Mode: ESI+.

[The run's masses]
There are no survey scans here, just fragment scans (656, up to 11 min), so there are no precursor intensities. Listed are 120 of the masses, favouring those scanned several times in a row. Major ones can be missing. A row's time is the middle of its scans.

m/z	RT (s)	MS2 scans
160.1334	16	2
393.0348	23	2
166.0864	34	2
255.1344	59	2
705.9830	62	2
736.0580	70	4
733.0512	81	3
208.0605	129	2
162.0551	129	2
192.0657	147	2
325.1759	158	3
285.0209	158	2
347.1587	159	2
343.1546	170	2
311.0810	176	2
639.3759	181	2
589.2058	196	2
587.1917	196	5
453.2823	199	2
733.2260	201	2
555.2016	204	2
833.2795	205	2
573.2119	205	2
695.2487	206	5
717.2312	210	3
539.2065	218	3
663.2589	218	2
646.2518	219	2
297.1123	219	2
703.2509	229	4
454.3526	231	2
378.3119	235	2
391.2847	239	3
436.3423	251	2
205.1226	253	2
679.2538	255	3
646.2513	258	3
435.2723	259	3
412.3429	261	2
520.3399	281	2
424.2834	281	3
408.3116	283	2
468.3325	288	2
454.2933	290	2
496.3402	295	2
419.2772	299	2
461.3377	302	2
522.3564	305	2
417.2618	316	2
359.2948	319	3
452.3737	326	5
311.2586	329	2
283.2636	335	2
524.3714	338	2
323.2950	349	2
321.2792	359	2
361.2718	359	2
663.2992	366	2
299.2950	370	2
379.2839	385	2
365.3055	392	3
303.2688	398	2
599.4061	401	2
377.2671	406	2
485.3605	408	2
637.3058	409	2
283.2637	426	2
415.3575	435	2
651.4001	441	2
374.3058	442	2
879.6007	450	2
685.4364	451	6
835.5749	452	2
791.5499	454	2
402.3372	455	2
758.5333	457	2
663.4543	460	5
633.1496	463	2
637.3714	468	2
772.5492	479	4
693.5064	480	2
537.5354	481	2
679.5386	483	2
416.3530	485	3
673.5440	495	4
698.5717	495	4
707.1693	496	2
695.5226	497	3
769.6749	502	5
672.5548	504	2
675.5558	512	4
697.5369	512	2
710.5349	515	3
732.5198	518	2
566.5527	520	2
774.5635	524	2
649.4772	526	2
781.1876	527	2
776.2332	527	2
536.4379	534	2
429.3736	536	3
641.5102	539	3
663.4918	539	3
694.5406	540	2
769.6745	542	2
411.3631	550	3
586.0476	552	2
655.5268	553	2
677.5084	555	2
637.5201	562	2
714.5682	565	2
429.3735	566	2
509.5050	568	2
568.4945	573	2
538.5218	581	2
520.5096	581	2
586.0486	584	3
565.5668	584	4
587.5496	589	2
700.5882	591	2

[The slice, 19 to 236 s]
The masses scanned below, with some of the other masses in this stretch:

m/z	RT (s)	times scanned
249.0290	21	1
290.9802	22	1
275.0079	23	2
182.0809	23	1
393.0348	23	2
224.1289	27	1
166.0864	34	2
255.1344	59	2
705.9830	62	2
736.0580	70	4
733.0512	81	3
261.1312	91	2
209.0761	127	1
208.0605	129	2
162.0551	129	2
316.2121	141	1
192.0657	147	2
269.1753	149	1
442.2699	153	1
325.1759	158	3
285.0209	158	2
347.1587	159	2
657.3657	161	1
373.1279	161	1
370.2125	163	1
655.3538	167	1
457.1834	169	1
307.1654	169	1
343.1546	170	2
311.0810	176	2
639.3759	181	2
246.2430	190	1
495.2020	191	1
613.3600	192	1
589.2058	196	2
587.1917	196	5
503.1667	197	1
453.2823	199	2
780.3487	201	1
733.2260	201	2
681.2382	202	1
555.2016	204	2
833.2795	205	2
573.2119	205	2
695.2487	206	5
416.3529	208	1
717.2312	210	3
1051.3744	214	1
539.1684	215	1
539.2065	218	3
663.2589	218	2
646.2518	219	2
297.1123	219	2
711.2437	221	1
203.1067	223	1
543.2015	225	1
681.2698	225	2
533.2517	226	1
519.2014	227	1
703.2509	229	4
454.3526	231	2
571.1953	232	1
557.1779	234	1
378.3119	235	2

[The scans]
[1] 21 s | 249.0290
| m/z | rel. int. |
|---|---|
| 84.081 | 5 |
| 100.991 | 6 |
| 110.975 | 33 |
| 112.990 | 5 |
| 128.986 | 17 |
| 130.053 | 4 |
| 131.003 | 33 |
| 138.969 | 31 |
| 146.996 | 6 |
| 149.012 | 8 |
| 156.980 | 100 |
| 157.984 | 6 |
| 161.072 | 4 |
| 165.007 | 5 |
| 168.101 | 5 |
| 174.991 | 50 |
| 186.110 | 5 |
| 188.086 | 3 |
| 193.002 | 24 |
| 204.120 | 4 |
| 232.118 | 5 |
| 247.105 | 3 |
Reads as calcium adduct ion (CaC7H13O7+).

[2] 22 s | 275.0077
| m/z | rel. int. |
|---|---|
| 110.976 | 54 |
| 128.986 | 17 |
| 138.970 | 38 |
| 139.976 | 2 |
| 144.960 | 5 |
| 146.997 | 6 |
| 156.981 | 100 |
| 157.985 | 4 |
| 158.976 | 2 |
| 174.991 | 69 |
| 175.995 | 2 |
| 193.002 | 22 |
Reads as metal adduct ion.

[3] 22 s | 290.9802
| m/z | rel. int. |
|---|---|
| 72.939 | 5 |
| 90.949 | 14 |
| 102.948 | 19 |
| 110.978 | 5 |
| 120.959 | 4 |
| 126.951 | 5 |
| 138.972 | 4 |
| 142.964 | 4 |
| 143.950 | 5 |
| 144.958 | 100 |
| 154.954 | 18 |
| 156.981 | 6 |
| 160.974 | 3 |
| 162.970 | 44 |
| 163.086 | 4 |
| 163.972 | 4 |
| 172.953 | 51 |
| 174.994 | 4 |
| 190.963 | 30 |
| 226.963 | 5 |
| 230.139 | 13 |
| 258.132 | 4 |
Reads as inorganic or metal-containing ion.

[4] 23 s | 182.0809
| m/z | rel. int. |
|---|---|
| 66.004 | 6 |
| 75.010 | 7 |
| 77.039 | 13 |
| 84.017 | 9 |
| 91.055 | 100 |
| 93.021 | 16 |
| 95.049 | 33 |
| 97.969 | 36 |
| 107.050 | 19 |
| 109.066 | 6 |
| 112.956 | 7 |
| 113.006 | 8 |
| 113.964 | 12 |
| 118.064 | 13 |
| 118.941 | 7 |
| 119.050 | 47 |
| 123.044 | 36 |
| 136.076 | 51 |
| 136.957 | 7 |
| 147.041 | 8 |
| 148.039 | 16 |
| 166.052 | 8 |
[M+H]+ of C9H11NO3, probably Tyrosine, NC(Cc1ccc(O)cc1)C(=O)O.
Ranked candidates for C9H11NO3 [M+H]+: Tyrosine, NC(Cc1ccc(O)cc1)C(=O)O 87%; none of these 13%
Peak formulas, by exact mass: m/z 77.039 C6H5+ phenyl; m/z 91.055 C7H7+ benzyl/tropylium; m/z 93.021 C5H3NO+•; m/z 95.049 C6H7O+ (loss of C3H5NO2); m/z 107.050 C7H7O+ hydroxybenzyl; m/z 119.050 C8H7O+ (loss of CH5NO2); m/z 123.044 C7H7O2+ (loss of C2H5NO); m/z 136.076 C8H10NO+ tyrosine immonium; m/z 148.039 C8H6NO2+

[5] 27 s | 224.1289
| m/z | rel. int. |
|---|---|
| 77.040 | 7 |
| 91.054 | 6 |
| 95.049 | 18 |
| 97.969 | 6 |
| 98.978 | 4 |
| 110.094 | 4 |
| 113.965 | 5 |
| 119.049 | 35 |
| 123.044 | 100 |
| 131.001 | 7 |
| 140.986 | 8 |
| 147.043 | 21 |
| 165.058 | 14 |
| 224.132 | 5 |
Low-mass fragments fit 123.044 C7H7O2+, 91.054 C7H7+. Candidate ion formulas, none certain: C12H18NO3+, score 0.25.

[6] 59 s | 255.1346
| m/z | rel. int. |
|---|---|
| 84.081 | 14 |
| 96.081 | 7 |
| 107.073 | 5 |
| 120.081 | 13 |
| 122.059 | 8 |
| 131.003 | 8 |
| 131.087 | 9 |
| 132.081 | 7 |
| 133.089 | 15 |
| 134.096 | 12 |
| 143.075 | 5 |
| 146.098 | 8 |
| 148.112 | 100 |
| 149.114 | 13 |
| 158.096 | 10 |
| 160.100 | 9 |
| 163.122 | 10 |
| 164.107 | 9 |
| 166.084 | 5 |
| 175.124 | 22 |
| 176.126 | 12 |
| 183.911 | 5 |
Ion C12H19N2O4+, likely [M+H]+ of C12H18N2O4; structure open.
Peak formulas, by exact mass: m/z 84.081 C5H10N+ (loss of C7H9NO4); m/z 96.081 C6H10N+ (loss of C6H9NO4); m/z 120.081 C8H10N+ (loss of C4H9NO4); m/z 131.087 C10H11+ (loss of C2H8N2O4); m/z 132.081 C9H10N+ (loss of C3H9NO4); m/z 133.089 C9H11N+•; m/z 134.096 C9H12N+ (loss of C3H7NO4); m/z 148.112 C10H14N+ (loss of C2H5NO4); m/z 158.096 C11H12N+; m/z 163.122 C10H15N2+ (loss of C2H4O4); m/z 164.107 C10H14NO+ (loss of C2H5NO3); m/z 175.124 C11H15N2+ (loss of CH4O4)

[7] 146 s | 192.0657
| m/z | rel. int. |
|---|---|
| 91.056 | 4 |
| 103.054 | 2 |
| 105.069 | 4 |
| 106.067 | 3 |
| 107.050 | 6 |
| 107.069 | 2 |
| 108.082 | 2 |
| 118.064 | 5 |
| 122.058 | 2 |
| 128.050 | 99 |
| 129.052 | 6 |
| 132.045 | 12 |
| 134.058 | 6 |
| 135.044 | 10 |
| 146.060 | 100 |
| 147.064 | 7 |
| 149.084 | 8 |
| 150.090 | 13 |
[M+H]+ of C10H9NO3, probably (2-oxo-2,3-dihydro-1H-indol-3-yl)acetic acid, O=C(O)CC1C(O)=Nc2ccccc21.
Ranked candidates for C10H9NO3 [M+H]+: (2-oxo-2,3-dihydro-1H-indol-3-yl)acetic acid, O=C(O)CC1C(O)=Nc2ccccc21 86%; none of these 14%
Peak formulas, by exact mass: m/z 107.050 C7H7O+ (loss of C3H3NO2); m/z 128.050 C9H6N+ (loss of CH2O2 + H2O); m/z 132.045 C8H6NO+ (loss of C2H4O2); m/z 135.044 C8H7O2+ (loss of C2H3NO); m/z 146.060 C9H8NO+ (loss of CH2O2)

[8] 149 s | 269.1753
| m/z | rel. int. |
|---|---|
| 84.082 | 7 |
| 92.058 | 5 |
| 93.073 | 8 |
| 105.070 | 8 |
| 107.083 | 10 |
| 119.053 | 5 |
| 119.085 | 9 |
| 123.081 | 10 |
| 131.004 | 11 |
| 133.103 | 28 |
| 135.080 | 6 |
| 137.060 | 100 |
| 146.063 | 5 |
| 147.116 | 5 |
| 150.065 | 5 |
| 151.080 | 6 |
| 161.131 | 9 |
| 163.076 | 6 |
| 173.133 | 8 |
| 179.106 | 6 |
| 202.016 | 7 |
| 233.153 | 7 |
Tentative composition C15H25O4+.
Peak formulas, by exact mass: m/z 105.070 C8H9+ (loss of C7H16O4); m/z 119.085 C9H11+ (loss of C6H14O4); m/z 123.081 C8H11O+ (loss of C7H14O3); m/z 135.080 C9H11O+ (loss of C6H14O3); m/z 137.060 C8H9O2+ (loss of C7H16O2); m/z 173.133 C13H17+; m/z 179.106 C11H15O2+ (loss of C4H10O2)

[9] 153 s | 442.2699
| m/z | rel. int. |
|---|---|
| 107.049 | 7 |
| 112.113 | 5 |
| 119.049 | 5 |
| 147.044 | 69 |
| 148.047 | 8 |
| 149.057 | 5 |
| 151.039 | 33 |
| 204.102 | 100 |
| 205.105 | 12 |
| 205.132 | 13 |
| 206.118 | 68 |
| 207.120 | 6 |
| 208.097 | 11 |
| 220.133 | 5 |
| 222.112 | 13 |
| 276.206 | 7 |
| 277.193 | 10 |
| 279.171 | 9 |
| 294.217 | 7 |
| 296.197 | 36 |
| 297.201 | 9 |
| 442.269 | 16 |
Low-mass fragments fit 119.049 C8H7O+, 112.113 C7H14N+, 107.049 C7H7O+.

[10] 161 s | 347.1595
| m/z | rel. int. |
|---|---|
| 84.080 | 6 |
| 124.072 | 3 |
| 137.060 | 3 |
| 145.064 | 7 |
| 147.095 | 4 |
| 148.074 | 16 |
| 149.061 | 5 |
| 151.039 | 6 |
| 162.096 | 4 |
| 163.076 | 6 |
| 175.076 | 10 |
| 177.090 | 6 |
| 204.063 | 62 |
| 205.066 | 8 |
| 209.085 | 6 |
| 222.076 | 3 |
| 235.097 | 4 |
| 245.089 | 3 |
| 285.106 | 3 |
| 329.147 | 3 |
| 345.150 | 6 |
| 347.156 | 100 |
Low-mass fragments fit 137.060 C8H9O2+, 84.080 C5H10N+.

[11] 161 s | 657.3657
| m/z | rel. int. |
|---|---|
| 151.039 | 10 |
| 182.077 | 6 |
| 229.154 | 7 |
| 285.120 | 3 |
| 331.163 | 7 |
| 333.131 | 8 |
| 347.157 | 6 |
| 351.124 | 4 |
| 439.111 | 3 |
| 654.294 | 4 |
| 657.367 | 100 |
Composition C28H58NaO15+; not identified further. This ion alone may not settle the call.

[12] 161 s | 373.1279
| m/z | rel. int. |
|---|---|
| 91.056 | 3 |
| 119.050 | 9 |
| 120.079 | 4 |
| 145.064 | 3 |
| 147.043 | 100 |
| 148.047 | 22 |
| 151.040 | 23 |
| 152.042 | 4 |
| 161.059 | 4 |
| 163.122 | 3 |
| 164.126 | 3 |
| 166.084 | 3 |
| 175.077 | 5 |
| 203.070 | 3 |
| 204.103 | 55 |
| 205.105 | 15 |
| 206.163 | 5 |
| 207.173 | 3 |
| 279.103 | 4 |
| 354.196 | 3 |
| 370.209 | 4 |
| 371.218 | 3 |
Tentative composition C20H21O7+. A better scan would help confirm this.
Peak formulas, by exact mass: m/z 147.043 C9H7O2+; m/z 151.040 C8H7O3+

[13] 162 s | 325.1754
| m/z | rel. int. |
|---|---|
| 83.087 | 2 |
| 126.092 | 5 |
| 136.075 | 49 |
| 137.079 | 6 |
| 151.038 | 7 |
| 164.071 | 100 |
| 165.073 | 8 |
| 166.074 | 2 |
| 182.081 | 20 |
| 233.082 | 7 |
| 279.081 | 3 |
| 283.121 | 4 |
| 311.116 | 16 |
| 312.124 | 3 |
Tentative composition C16H25N2O5+. This spectrum alone may not be enough to confirm it.
Peak formulas, by exact mass: m/z 126.092 C7H12NO+ (loss of C9H13NO4); m/z 136.075 C8H10NO+ (loss of C8H15NO4); m/z 151.038 C8H7O3+ (loss of C8H18N2O2); m/z 164.071 C9H10NO2+ (loss of C7H15NO3); m/z 182.081 C9H12NO3+ (loss of C7H13NO2)

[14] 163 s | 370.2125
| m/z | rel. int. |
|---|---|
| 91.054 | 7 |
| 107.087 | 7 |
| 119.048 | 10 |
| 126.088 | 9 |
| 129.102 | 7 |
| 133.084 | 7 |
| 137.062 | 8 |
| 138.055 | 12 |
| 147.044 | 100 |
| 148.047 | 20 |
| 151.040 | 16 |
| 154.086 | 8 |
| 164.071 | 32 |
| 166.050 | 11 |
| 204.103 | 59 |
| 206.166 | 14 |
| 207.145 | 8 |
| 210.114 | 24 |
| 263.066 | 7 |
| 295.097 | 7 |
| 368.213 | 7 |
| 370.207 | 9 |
Ion C21H28N3O3+, likely [M+H]+ of C21H27N3O3; structure open. A better scan would help confirm this.
Peak formulas, by exact mass: m/z 91.054 C7H7+; m/z 107.087 C8H11+; m/z 119.048 C6H5N3+•; m/z 129.102 C6H13N2O+; m/z 138.055 C7H8NO2+; m/z 147.044 C9H7O2+; m/z 151.040 C8H7O3+; m/z 154.086 C8H12NO2+; m/z 164.071 C9H10NO2+; m/z 166.050 C8H8NO3+; m/z 204.103 C12H14NO2+ (loss of C9H14N2O); m/z 206.166 C12H20N3+ (loss of C9H8O3)

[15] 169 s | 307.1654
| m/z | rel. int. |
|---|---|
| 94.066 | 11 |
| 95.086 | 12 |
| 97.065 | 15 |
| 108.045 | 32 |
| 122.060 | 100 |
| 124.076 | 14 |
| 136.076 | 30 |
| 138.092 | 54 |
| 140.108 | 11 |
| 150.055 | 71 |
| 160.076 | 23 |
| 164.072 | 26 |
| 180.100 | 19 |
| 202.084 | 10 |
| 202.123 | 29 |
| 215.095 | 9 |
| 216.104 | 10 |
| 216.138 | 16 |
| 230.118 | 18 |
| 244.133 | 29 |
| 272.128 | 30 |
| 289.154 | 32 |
Ion C16H23N2O4+, likely [M+H]+ of C16H22N2O4; structure open.
Peak formulas, by exact mass: m/z 94.066 C6H8N+; m/z 95.086 C7H11+; m/z 97.065 C6H9O+; m/z 108.045 C6H6NO+ (loss of C10H17NO3); m/z 122.060 C7H8NO+ (loss of C9H15NO3); m/z 124.076 C7H10NO+ (loss of C9H13NO3); m/z 136.076 C8H10NO+ (loss of C8H13NO3); m/z 138.092 C8H12NO+ (loss of C8H11NO3); m/z 140.108 C8H14NO+ (loss of C8H9NO3); m/z 150.055 C8H8NO2+ (loss of C8H15NO2); m/z 160.076 C10H10NO+ (loss of C6H13NO3); m/z 202.123 C13H16NO+ (loss of C3H7NO3); m/z 216.138 C14H18NO+ (loss of C2H5NO3); m/z 230.118 C14H16NO2+ (loss of C2H7NO2); m/z 244.133 C15H18NO2+ (loss of CH5NO2); m/z 272.128 C16H18NO3+ (loss of H2O + NH3); m/z 289.154 C16H21N2O3+ (loss of H2O)

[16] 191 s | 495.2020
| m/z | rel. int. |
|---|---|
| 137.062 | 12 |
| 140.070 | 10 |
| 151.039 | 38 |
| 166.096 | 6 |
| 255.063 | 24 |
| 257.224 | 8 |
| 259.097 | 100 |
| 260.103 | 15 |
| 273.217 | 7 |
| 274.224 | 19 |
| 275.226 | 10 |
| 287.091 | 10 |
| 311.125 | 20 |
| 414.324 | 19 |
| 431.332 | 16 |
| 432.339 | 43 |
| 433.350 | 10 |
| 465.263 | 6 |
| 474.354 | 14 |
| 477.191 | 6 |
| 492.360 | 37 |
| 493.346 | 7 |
Tentative composition C28H31O8+.

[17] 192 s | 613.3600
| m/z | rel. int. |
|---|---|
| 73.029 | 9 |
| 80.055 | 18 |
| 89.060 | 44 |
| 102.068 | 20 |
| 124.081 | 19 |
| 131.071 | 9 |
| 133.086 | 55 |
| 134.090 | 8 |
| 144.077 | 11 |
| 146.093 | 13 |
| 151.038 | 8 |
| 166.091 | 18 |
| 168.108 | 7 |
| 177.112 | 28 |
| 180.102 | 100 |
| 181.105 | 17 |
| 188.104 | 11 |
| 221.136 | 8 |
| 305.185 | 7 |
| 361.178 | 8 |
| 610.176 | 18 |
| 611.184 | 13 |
Low-mass fragments fit 146.093 C5H12N3O2+, 144.077 C5H10N3O2+, 89.060 C4H9O2+.

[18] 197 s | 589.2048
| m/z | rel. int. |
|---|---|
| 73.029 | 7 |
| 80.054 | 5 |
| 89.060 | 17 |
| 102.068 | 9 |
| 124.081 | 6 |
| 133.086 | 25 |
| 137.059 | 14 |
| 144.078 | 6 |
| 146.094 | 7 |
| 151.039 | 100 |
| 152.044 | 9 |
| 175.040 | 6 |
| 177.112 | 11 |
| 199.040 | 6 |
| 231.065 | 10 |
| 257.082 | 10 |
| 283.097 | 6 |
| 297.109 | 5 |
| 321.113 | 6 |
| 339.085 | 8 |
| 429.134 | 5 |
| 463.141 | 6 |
Low-mass fragments fit 151.039 C8H7O3+, 133.086 C6H13O3+, 89.060 C4H9O2+, 73.029 C3H5O2+.

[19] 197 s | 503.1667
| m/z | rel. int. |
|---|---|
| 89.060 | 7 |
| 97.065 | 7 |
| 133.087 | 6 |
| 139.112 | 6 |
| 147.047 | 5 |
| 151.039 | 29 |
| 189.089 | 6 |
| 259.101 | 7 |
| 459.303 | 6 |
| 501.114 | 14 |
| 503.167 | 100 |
Low-mass fragments fit 139.112 C9H15O+, 89.060 C4H9O2+.

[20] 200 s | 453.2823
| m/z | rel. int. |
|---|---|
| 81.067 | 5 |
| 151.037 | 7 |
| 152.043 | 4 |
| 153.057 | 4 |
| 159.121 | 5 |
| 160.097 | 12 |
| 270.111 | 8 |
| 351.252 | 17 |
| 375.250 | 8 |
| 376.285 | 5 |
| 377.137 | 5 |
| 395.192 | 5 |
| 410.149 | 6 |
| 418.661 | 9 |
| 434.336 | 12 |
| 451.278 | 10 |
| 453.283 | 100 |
Tentative composition C23H42NaO7+. A better scan would help confirm this.

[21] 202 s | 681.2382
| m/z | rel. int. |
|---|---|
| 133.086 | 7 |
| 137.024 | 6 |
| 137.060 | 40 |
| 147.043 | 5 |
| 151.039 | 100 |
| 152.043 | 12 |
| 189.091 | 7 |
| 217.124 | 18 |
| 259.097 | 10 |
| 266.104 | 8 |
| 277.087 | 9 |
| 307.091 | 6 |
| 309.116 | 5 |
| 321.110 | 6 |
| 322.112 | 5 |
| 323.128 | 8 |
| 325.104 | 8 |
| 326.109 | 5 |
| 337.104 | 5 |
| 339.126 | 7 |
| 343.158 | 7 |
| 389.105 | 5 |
Low-mass fragments fit 151.039 C8H7O3+, 133.086 C6H13O3+.

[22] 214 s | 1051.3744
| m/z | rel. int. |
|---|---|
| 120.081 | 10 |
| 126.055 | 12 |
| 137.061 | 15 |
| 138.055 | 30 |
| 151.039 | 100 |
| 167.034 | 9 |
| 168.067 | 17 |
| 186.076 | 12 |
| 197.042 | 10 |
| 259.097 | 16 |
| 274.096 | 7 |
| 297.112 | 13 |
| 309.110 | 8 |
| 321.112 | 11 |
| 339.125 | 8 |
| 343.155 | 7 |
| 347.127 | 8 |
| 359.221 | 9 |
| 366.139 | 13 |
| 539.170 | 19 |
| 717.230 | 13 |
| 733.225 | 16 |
Low-mass fragments fit 138.055 C7H8NO2+, 126.055 C6H8NO2+, 120.081 C8H10N+.

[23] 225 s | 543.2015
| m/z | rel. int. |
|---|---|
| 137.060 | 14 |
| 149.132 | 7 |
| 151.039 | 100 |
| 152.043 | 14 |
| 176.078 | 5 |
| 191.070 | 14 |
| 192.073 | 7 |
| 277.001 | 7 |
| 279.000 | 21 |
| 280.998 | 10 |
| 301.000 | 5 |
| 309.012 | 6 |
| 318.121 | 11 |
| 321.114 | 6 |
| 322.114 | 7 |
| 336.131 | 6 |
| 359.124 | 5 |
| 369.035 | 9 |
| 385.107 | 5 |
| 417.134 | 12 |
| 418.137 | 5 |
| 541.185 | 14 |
Low-mass fragments fit 149.132 C11H17+, 137.060 C8H9O2+.

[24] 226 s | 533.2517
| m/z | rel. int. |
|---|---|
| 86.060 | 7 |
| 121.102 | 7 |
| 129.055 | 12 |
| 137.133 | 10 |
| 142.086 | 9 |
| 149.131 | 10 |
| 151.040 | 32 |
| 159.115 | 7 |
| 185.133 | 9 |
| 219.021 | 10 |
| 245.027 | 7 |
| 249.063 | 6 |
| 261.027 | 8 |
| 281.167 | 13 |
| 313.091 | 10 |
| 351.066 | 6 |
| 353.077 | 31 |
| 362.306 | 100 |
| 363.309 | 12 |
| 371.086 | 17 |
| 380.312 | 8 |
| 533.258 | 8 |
Low-mass fragments fit 142.086 C7H12NO2+, 137.133 C10H17+, 129.055 C6H9O3+, 121.102 C9H13+, 86.060 C4H8NO+.

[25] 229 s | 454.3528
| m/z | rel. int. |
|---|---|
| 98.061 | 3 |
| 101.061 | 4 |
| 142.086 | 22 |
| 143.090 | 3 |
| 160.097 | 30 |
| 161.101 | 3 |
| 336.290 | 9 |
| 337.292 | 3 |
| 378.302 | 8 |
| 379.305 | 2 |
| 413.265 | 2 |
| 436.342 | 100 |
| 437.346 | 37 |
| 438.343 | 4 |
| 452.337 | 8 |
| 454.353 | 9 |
Neutral losses: H2O to 436.342. Low-mass fragments fit 160.097 C7H14NO3+, 142.086 C7H12NO2+.

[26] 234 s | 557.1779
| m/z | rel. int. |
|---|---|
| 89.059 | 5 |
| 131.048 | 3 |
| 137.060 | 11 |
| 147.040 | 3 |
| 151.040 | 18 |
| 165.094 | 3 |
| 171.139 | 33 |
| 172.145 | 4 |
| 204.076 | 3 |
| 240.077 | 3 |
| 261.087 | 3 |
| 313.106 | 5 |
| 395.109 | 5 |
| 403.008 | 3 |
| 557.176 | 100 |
Low-mass fragments fit 137.060 C8H9O2+, 89.059 C4H9O2+.

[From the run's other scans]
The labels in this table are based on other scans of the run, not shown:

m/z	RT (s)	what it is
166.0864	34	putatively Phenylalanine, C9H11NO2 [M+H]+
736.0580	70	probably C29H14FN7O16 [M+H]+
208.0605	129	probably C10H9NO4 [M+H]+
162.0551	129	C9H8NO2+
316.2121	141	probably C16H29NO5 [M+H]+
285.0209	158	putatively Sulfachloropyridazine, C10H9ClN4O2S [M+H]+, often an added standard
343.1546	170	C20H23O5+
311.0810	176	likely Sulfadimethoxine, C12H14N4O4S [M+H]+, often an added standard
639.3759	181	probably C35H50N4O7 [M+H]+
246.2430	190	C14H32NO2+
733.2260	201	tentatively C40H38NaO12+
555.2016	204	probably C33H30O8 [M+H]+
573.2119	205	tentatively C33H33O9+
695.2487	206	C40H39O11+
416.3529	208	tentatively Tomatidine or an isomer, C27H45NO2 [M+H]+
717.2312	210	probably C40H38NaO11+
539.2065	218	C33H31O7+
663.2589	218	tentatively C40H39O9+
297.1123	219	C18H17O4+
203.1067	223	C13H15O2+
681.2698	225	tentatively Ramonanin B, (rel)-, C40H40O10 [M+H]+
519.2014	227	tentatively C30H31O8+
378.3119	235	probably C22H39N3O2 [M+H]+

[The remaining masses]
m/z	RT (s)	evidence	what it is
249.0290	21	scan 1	probably a calcium adduct ion
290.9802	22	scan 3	probably an inorganic or metal-containing ion
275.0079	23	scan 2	probably a metal adduct ion
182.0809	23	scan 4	likely Tyrosine, C9H11NO3 [M+H]+
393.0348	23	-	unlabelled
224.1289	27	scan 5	unlabelled
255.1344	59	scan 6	probably C12H18N2O4 [M+H]+
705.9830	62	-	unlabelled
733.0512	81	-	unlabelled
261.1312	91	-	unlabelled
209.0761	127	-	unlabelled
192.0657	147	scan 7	likely (2-oxo-2,3-dihydro-1H-indol-3-yl)acetic acid, C10H9NO3 [M+H]+
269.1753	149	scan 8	tentatively C15H25O4+
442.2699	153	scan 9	unlabelled
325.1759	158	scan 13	tentatively C16H25N2O5+
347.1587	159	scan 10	unlabelled
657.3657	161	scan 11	probably C28H58NaO15+
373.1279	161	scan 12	tentatively C20H21O7+
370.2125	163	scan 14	probably C21H27N3O3 [M+H]+
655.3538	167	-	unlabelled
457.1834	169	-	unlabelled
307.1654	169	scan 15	probably C16H22N2O4 [M+H]+
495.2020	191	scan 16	tentatively C28H31O8+
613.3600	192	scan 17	unlabelled
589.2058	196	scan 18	unlabelled
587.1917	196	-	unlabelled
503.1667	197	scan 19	unlabelled
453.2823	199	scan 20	tentatively C23H42NaO7+
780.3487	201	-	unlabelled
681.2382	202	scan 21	unlabelled
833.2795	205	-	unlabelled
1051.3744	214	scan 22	unlabelled
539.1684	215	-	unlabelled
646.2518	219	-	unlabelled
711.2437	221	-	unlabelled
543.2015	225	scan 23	unlabelled
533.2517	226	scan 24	unlabelled
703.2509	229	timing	probably [M+Na]+ of the molecule that gives 681.2698 (tentatively Ramonanin B, (rel)-)
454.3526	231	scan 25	unlabelled
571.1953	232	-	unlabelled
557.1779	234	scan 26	unlabelled

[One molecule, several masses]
- At 225 s, 2 masses probably come from one molecule, tentatively Ramonanin B, (rel)- (C40H40O10): 681.2698 [M+H]+ and 703.2509 [M+Na]+.